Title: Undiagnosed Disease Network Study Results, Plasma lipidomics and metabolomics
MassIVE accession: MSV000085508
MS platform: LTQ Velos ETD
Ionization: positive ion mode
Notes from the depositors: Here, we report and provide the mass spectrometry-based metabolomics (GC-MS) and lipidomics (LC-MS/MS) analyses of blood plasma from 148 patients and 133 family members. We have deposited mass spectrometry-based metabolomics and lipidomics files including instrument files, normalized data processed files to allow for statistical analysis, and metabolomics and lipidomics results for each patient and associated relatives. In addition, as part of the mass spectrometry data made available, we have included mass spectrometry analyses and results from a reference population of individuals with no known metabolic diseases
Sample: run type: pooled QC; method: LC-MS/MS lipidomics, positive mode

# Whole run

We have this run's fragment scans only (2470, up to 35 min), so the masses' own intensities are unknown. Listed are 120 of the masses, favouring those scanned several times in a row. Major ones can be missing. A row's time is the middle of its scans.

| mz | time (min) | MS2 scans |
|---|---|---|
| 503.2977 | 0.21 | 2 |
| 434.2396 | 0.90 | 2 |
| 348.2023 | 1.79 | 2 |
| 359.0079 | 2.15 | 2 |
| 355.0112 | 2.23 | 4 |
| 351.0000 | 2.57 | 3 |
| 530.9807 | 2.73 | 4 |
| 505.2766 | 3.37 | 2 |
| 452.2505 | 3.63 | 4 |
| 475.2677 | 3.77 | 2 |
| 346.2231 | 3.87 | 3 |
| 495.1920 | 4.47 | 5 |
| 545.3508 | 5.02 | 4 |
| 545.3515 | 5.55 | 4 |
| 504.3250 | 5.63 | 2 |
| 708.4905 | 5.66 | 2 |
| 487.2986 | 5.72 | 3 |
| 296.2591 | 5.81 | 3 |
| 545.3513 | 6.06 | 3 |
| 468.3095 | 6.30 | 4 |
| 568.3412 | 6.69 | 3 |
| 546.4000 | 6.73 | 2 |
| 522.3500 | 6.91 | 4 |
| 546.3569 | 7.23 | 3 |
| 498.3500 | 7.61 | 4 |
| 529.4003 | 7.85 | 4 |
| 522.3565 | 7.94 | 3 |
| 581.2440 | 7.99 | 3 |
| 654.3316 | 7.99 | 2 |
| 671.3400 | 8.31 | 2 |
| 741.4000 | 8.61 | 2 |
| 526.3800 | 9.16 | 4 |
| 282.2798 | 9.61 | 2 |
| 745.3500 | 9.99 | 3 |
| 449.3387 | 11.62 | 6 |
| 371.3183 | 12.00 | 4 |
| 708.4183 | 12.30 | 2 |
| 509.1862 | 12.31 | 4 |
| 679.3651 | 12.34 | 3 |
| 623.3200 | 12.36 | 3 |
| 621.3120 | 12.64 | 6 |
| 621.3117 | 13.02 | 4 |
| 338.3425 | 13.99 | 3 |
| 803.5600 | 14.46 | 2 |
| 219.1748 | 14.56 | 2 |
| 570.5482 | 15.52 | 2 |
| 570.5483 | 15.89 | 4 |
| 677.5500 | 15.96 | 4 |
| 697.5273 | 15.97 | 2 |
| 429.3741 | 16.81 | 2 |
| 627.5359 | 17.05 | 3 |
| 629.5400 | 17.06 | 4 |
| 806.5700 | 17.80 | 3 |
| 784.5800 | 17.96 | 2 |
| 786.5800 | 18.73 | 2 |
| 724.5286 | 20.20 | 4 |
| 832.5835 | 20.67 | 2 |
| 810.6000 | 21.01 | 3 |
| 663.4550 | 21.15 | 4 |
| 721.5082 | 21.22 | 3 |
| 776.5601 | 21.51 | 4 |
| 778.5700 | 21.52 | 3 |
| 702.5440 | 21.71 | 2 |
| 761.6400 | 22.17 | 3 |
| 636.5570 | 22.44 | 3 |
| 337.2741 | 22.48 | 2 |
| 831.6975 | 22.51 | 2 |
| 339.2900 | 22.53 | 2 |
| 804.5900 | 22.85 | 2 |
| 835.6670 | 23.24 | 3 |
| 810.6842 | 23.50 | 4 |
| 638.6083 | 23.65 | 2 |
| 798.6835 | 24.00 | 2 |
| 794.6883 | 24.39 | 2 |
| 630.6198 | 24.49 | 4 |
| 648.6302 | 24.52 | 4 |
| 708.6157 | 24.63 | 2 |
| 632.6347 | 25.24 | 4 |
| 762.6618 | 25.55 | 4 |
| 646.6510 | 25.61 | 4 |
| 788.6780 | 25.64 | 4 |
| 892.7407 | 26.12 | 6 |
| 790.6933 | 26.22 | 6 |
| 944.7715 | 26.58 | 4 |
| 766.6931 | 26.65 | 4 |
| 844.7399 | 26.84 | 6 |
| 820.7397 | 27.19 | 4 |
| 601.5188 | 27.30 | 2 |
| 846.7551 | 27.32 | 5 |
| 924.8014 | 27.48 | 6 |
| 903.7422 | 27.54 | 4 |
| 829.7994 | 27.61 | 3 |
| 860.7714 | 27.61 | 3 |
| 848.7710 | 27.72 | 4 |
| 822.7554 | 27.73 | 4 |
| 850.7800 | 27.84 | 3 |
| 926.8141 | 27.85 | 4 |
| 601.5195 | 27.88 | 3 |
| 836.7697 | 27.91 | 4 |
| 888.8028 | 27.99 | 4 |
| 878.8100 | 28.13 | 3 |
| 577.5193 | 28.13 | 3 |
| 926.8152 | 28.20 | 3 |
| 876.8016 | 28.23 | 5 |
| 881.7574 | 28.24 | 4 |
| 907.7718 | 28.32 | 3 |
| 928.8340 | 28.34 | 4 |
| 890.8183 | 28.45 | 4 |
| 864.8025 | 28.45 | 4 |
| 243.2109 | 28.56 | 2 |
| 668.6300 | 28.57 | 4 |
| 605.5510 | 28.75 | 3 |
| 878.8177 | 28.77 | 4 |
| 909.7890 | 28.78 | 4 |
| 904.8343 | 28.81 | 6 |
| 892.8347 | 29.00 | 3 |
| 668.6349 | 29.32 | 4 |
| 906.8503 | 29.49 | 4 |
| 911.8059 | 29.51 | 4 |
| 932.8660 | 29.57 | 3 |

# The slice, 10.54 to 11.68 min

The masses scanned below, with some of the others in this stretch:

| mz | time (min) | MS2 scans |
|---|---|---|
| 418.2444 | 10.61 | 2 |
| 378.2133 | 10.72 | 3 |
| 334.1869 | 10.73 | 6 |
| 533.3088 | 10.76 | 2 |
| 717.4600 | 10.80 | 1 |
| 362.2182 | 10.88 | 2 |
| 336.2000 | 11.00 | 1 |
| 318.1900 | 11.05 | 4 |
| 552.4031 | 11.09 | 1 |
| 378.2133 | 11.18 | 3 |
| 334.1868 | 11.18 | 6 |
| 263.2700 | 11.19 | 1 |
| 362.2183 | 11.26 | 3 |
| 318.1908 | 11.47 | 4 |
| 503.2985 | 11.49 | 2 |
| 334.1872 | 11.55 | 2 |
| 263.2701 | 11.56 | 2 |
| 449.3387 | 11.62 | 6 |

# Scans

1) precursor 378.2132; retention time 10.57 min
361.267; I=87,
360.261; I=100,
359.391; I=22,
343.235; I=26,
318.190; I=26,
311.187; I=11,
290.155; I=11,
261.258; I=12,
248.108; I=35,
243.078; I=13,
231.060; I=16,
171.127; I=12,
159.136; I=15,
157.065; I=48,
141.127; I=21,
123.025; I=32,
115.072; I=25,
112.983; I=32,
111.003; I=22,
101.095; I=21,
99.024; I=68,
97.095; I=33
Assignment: No annotation.

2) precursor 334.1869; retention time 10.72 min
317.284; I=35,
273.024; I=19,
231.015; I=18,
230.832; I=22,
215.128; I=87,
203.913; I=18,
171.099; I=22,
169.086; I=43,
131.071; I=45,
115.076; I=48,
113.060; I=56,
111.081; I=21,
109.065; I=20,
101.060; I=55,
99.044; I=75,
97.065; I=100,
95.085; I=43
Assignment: Tentative composition C15H28NO7+. This spectrum alone may not be enough to confirm it. (p = 0.80).
Peak assignments: 215.128: C11H19O4+ loss of C4H9NO3; 169.086: C9H13O3+ loss of C6H15NO4; 131.071: C6H11O3+; 115.076: C6H11O2+; 113.060: C6H9O2+; 111.081: C7H11O+; 109.065: C7H9O+; 101.060: C5H9O2+; 99.044: C5H7O2+; 97.065: C6H9O+; 95.085: C7H11+

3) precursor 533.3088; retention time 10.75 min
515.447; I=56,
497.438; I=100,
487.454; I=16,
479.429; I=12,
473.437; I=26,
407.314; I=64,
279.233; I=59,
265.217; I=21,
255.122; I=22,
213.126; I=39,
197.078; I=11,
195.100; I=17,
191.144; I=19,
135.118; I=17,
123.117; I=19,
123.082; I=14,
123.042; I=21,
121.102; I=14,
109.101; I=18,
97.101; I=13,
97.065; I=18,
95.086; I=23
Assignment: Tentative composition C30H45O8+. This scan alone may not settle the call.

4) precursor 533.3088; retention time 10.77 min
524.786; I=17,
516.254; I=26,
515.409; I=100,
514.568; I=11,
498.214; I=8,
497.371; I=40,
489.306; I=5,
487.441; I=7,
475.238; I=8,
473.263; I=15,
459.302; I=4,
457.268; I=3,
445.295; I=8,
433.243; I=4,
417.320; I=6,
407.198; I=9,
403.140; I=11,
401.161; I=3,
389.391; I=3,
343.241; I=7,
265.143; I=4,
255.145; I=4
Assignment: Tentative composition C30H45O8+. This scan alone may not settle the call. Much of the strong signal is not assigned to this ion.

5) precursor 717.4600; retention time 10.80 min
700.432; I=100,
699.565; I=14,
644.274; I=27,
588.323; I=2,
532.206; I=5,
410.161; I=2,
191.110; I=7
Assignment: Likely Antioxidant TH-1790, Cc1cc(C(C)(C)C)c(O)c(C)c1Cn1c(=O)n(Cc2c(C)cc(C(C)(C)C)c(O)c2C)c(=O)n(Cc2c(C)cc(C(C)(C)C)c(O)c2C)c1=O (C42H57N3O6, [M+NH4]+). This scan alone may not settle the call. (p = 0.76).
Peak assignments: 700.432: C42H58N3O6+ loss of NH3
Structure candidates for C42H57N3O6 [M+NH4]+, most likely first: Antioxidant TH-1790, Cc1cc(C(C)(C)C)c(O)c(C)c1Cn1c(=O)n(Cc2c(C)cc(C(C)(C)C)c(O)c2C)c(=O)n(Cc2c(C)cc(C(C)(C)C)c(O)c2C)c1=O: 0.76; other: 0.24

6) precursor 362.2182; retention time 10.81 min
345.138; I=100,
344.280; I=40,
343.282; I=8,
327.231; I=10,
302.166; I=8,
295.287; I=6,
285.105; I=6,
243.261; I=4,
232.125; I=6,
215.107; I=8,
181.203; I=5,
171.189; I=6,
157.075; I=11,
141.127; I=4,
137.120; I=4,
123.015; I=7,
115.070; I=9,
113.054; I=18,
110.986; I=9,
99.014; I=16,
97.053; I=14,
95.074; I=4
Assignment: Composition C17H32NO7+; not identified further. This scan alone may not settle the call.

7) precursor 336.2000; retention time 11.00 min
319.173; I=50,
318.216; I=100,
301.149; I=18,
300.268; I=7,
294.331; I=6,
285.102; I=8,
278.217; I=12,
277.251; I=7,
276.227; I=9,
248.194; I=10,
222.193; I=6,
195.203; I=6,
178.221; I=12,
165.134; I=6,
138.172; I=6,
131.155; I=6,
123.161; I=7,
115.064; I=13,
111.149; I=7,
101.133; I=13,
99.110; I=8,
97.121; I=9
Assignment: Precursor loses NH3 to 319.173. Fragments with one fitting formula: 131.155 C7H19N2+, 101.133 C7H17+.

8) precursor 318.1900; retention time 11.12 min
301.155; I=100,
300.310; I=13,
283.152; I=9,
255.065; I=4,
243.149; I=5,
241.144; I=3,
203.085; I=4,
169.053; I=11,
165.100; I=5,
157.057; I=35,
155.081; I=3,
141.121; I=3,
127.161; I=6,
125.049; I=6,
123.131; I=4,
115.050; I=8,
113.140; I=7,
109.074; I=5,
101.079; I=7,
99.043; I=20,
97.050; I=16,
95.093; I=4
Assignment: Tentative composition C15H28NO6+. This scan alone may not settle the call. Much of the strong signal is not assigned to this ion.

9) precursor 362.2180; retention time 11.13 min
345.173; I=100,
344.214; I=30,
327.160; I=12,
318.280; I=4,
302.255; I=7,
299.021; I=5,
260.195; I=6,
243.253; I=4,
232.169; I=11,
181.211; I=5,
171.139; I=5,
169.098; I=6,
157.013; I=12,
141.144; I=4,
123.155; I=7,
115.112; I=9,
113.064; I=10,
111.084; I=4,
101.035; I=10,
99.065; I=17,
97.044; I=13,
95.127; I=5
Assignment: Composition C17H32NO7+; not identified further. This scan alone may not settle the call.

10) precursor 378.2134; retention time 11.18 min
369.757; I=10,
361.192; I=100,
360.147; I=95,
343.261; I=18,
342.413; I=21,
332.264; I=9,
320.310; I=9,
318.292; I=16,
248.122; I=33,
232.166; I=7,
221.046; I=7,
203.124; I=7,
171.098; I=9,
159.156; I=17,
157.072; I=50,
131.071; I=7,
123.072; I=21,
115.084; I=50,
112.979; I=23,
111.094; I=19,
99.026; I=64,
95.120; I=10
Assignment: Fragments with one fitting formula: 131.071 C6H11O3+.

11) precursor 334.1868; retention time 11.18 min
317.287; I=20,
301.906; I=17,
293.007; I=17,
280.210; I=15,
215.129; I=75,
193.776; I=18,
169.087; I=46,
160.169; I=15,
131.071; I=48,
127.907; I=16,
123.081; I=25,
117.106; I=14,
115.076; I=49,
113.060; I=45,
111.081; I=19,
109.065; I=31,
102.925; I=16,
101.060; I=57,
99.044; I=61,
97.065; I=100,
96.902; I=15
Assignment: Tentative composition C15H28NO7+. This spectrum alone may not be enough to confirm it. (p = 0.81).
Peak assignments: 215.129: C11H19O4+ loss of C4H9NO3; 169.087: C9H13O3+ loss of C6H15NO4; 160.169: C9H22NO+ loss of C6H6O6; 131.071: C6H11O3+; 123.081: C8H11O+; 115.076: C6H11O2+; 113.060: C6H9O2+; 111.081: C7H11O+; 109.065: C7H9O+; 101.060: C5H9O2+; 99.044: C5H7O2+; 97.065: C6H9O+

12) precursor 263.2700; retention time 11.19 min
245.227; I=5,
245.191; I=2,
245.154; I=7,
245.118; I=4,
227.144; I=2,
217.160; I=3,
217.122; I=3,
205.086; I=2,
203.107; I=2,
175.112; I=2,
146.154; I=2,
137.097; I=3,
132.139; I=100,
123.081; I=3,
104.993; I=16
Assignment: Tentative composition C14H35N2O2+. (p = 0.74).
Peak assignments: 132.139: C7H18NO+ loss of C7H17NO

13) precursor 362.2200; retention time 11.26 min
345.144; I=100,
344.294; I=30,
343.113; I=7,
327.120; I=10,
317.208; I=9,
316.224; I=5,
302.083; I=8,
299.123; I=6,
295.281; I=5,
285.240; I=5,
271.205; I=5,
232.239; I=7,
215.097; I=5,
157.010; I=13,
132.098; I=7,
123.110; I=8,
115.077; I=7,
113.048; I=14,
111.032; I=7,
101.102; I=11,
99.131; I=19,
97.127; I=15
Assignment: Tentative composition C17H32NO7+. This scan alone may not settle the call.

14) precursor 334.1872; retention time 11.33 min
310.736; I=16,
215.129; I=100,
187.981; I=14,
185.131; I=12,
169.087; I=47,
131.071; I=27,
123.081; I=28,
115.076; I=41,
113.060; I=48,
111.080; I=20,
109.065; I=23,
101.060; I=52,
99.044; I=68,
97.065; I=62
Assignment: Ion C15H28NO7+, likely [M+NH4]+ of C15H24O7; structure open. This scan alone may not settle the call. (p = 0.73).
Peak assignments: 215.129: C11H19O4+ loss of C4H9NO3; 169.087: C9H13O3+ loss of C6H15NO4; 131.071: C6H11O3+; 123.081: C8H11O+; 115.076: C6H11O2+; 113.060: C6H9O2+; 111.080: C7H11O+; 109.065: C7H9O+; 101.060: C5H9O2+; 99.044: C5H7O2+; 97.065: C6H9O+

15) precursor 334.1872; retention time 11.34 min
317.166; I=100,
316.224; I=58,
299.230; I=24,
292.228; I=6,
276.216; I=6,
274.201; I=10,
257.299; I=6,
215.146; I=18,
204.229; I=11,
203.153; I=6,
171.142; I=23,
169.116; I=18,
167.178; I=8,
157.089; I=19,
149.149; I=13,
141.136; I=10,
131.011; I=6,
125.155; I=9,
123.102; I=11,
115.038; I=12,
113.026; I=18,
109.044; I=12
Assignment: Tentative composition C15H28NO7+. This scan alone may not settle the call.

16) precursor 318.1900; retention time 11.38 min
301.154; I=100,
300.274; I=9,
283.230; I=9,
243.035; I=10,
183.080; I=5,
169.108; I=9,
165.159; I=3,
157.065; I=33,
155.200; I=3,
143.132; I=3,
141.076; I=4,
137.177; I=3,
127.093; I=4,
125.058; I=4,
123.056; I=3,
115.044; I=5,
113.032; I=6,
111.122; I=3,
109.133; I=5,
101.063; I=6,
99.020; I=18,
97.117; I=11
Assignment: Composition C15H28NO6+; not identified further. This scan alone may not settle the call.

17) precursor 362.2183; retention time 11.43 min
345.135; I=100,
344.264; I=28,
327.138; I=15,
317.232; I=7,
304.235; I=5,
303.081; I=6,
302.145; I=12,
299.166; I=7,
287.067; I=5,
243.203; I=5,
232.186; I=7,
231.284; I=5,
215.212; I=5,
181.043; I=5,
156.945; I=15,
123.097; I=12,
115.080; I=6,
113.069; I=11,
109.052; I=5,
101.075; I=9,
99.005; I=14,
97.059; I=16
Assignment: Composition C17H32NO7+; not identified further. This scan alone may not settle the call.

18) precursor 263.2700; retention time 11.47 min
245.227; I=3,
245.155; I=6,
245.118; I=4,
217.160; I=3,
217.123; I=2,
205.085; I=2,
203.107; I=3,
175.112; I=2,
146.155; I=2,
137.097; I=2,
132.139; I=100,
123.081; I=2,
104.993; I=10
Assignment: Tentative composition C14H35N2O2+. (p = 0.74).
Peak assignments: 132.139: C7H18NO+ loss of C7H17NO

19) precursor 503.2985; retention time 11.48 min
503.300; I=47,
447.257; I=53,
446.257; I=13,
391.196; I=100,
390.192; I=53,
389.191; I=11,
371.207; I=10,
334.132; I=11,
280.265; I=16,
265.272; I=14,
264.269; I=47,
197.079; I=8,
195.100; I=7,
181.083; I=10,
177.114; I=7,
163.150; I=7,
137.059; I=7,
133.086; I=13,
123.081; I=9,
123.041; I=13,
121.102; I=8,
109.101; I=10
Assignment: Tentative composition C29H43O7+. This scan alone may not settle the call.

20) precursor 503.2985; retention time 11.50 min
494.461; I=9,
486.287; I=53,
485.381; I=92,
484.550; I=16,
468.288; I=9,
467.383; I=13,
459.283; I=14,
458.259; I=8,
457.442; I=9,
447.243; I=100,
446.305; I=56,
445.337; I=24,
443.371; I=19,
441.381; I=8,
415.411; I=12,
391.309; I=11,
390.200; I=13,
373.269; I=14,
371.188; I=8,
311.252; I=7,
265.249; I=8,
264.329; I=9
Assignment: Tentative composition C27H44NaO7+.

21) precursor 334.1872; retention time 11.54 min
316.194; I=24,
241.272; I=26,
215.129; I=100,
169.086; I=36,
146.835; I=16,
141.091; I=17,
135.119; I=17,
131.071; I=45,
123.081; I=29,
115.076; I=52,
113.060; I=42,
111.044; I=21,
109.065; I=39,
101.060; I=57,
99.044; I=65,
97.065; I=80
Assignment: Ion C15H28NO7+, likely [M+NH4]+ of C15H24O7; structure open. This scan alone may not settle the call. (p = 0.74).
Peak assignments: 215.129: C11H19O4+ loss of C4H9NO3; 169.086: C9H13O3+ loss of C6H15NO4; 141.091: C8H13O2+ loss of C7H15NO5; 131.071: C6H11O3+; 123.081: C8H11O+; 115.076: C6H11O2+; 113.060: C6H9O2+; 111.044: C6H7O2+; 109.065: C7H9O+; 101.060: C5H9O2+; 99.044: C5H7O2+; 97.065: C6H9O+

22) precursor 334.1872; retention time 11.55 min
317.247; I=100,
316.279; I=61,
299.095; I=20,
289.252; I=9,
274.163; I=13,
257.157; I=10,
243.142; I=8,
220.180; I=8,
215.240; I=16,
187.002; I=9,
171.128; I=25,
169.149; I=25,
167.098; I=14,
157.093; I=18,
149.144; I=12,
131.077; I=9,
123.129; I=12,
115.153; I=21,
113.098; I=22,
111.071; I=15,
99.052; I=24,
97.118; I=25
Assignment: Tentative composition C15H28NO7+. This scan alone may not settle the call. Much of the strong signal is not assigned to this ion.

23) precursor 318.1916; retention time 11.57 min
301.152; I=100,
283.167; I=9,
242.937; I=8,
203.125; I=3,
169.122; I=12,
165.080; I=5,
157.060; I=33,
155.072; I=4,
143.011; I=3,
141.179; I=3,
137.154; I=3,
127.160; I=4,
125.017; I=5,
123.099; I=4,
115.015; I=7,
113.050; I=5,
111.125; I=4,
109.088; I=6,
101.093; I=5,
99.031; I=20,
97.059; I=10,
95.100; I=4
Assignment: Composition C15H28NO6+; not identified further. This scan alone may not settle the call.

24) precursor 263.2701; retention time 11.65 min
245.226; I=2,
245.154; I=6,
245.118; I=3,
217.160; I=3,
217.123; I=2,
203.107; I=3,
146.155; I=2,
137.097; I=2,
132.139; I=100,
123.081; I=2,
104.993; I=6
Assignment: Tentative composition C14H35N2O2+. (p = 0.74).
Peak assignments: 132.139: C7H18NO+ loss of C7H17NO

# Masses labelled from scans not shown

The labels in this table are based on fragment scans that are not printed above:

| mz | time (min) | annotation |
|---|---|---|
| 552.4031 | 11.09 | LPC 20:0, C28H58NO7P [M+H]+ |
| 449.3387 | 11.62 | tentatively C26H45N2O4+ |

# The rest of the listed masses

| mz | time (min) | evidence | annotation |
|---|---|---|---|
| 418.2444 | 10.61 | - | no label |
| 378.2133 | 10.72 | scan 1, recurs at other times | no label (perhaps background, or a peak's tail) |
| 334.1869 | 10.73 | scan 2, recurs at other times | tentatively C15H28NO7+ (perhaps background, or a peak's tail) |
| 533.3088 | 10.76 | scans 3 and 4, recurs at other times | tentatively C30H45O8+ (perhaps background, or a peak's tail) |
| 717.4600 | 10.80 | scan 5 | likely Antioxidant TH-1790, C42H57N3O6 [M+NH4]+, usually a lab contaminant |
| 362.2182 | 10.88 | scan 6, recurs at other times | probably C17H32NO7+ (perhaps background, or a peak's tail) |
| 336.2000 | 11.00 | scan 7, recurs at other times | no label (perhaps background, or a peak's tail) |
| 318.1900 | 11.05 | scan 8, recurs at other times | tentatively C15H28NO6+ (the spectrum may be mixed) (perhaps background, or a peak's tail) |
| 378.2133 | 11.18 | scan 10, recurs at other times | no label (perhaps background, or a peak's tail) |
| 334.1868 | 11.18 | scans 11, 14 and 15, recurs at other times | probably C15H24O7 [M+NH4]+ (perhaps background, or a peak's tail) |
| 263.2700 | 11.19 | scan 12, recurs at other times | tentatively C14H35N2O2+ (perhaps background, or a peak's tail) |
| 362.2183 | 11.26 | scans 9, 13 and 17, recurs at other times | probably C17H32NO7+ (perhaps background, or a peak's tail) |
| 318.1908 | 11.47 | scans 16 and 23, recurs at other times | probably C15H28NO6+ (perhaps background, or a peak's tail) |
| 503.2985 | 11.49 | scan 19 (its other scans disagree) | tentatively C29H43O7+ |
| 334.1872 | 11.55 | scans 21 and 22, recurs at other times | probably C15H24O7 [M+NH4]+ (perhaps background, or a peak's tail) |
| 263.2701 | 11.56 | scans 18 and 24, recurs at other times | tentatively C14H35N2O2+ (perhaps background, or a peak's tail) |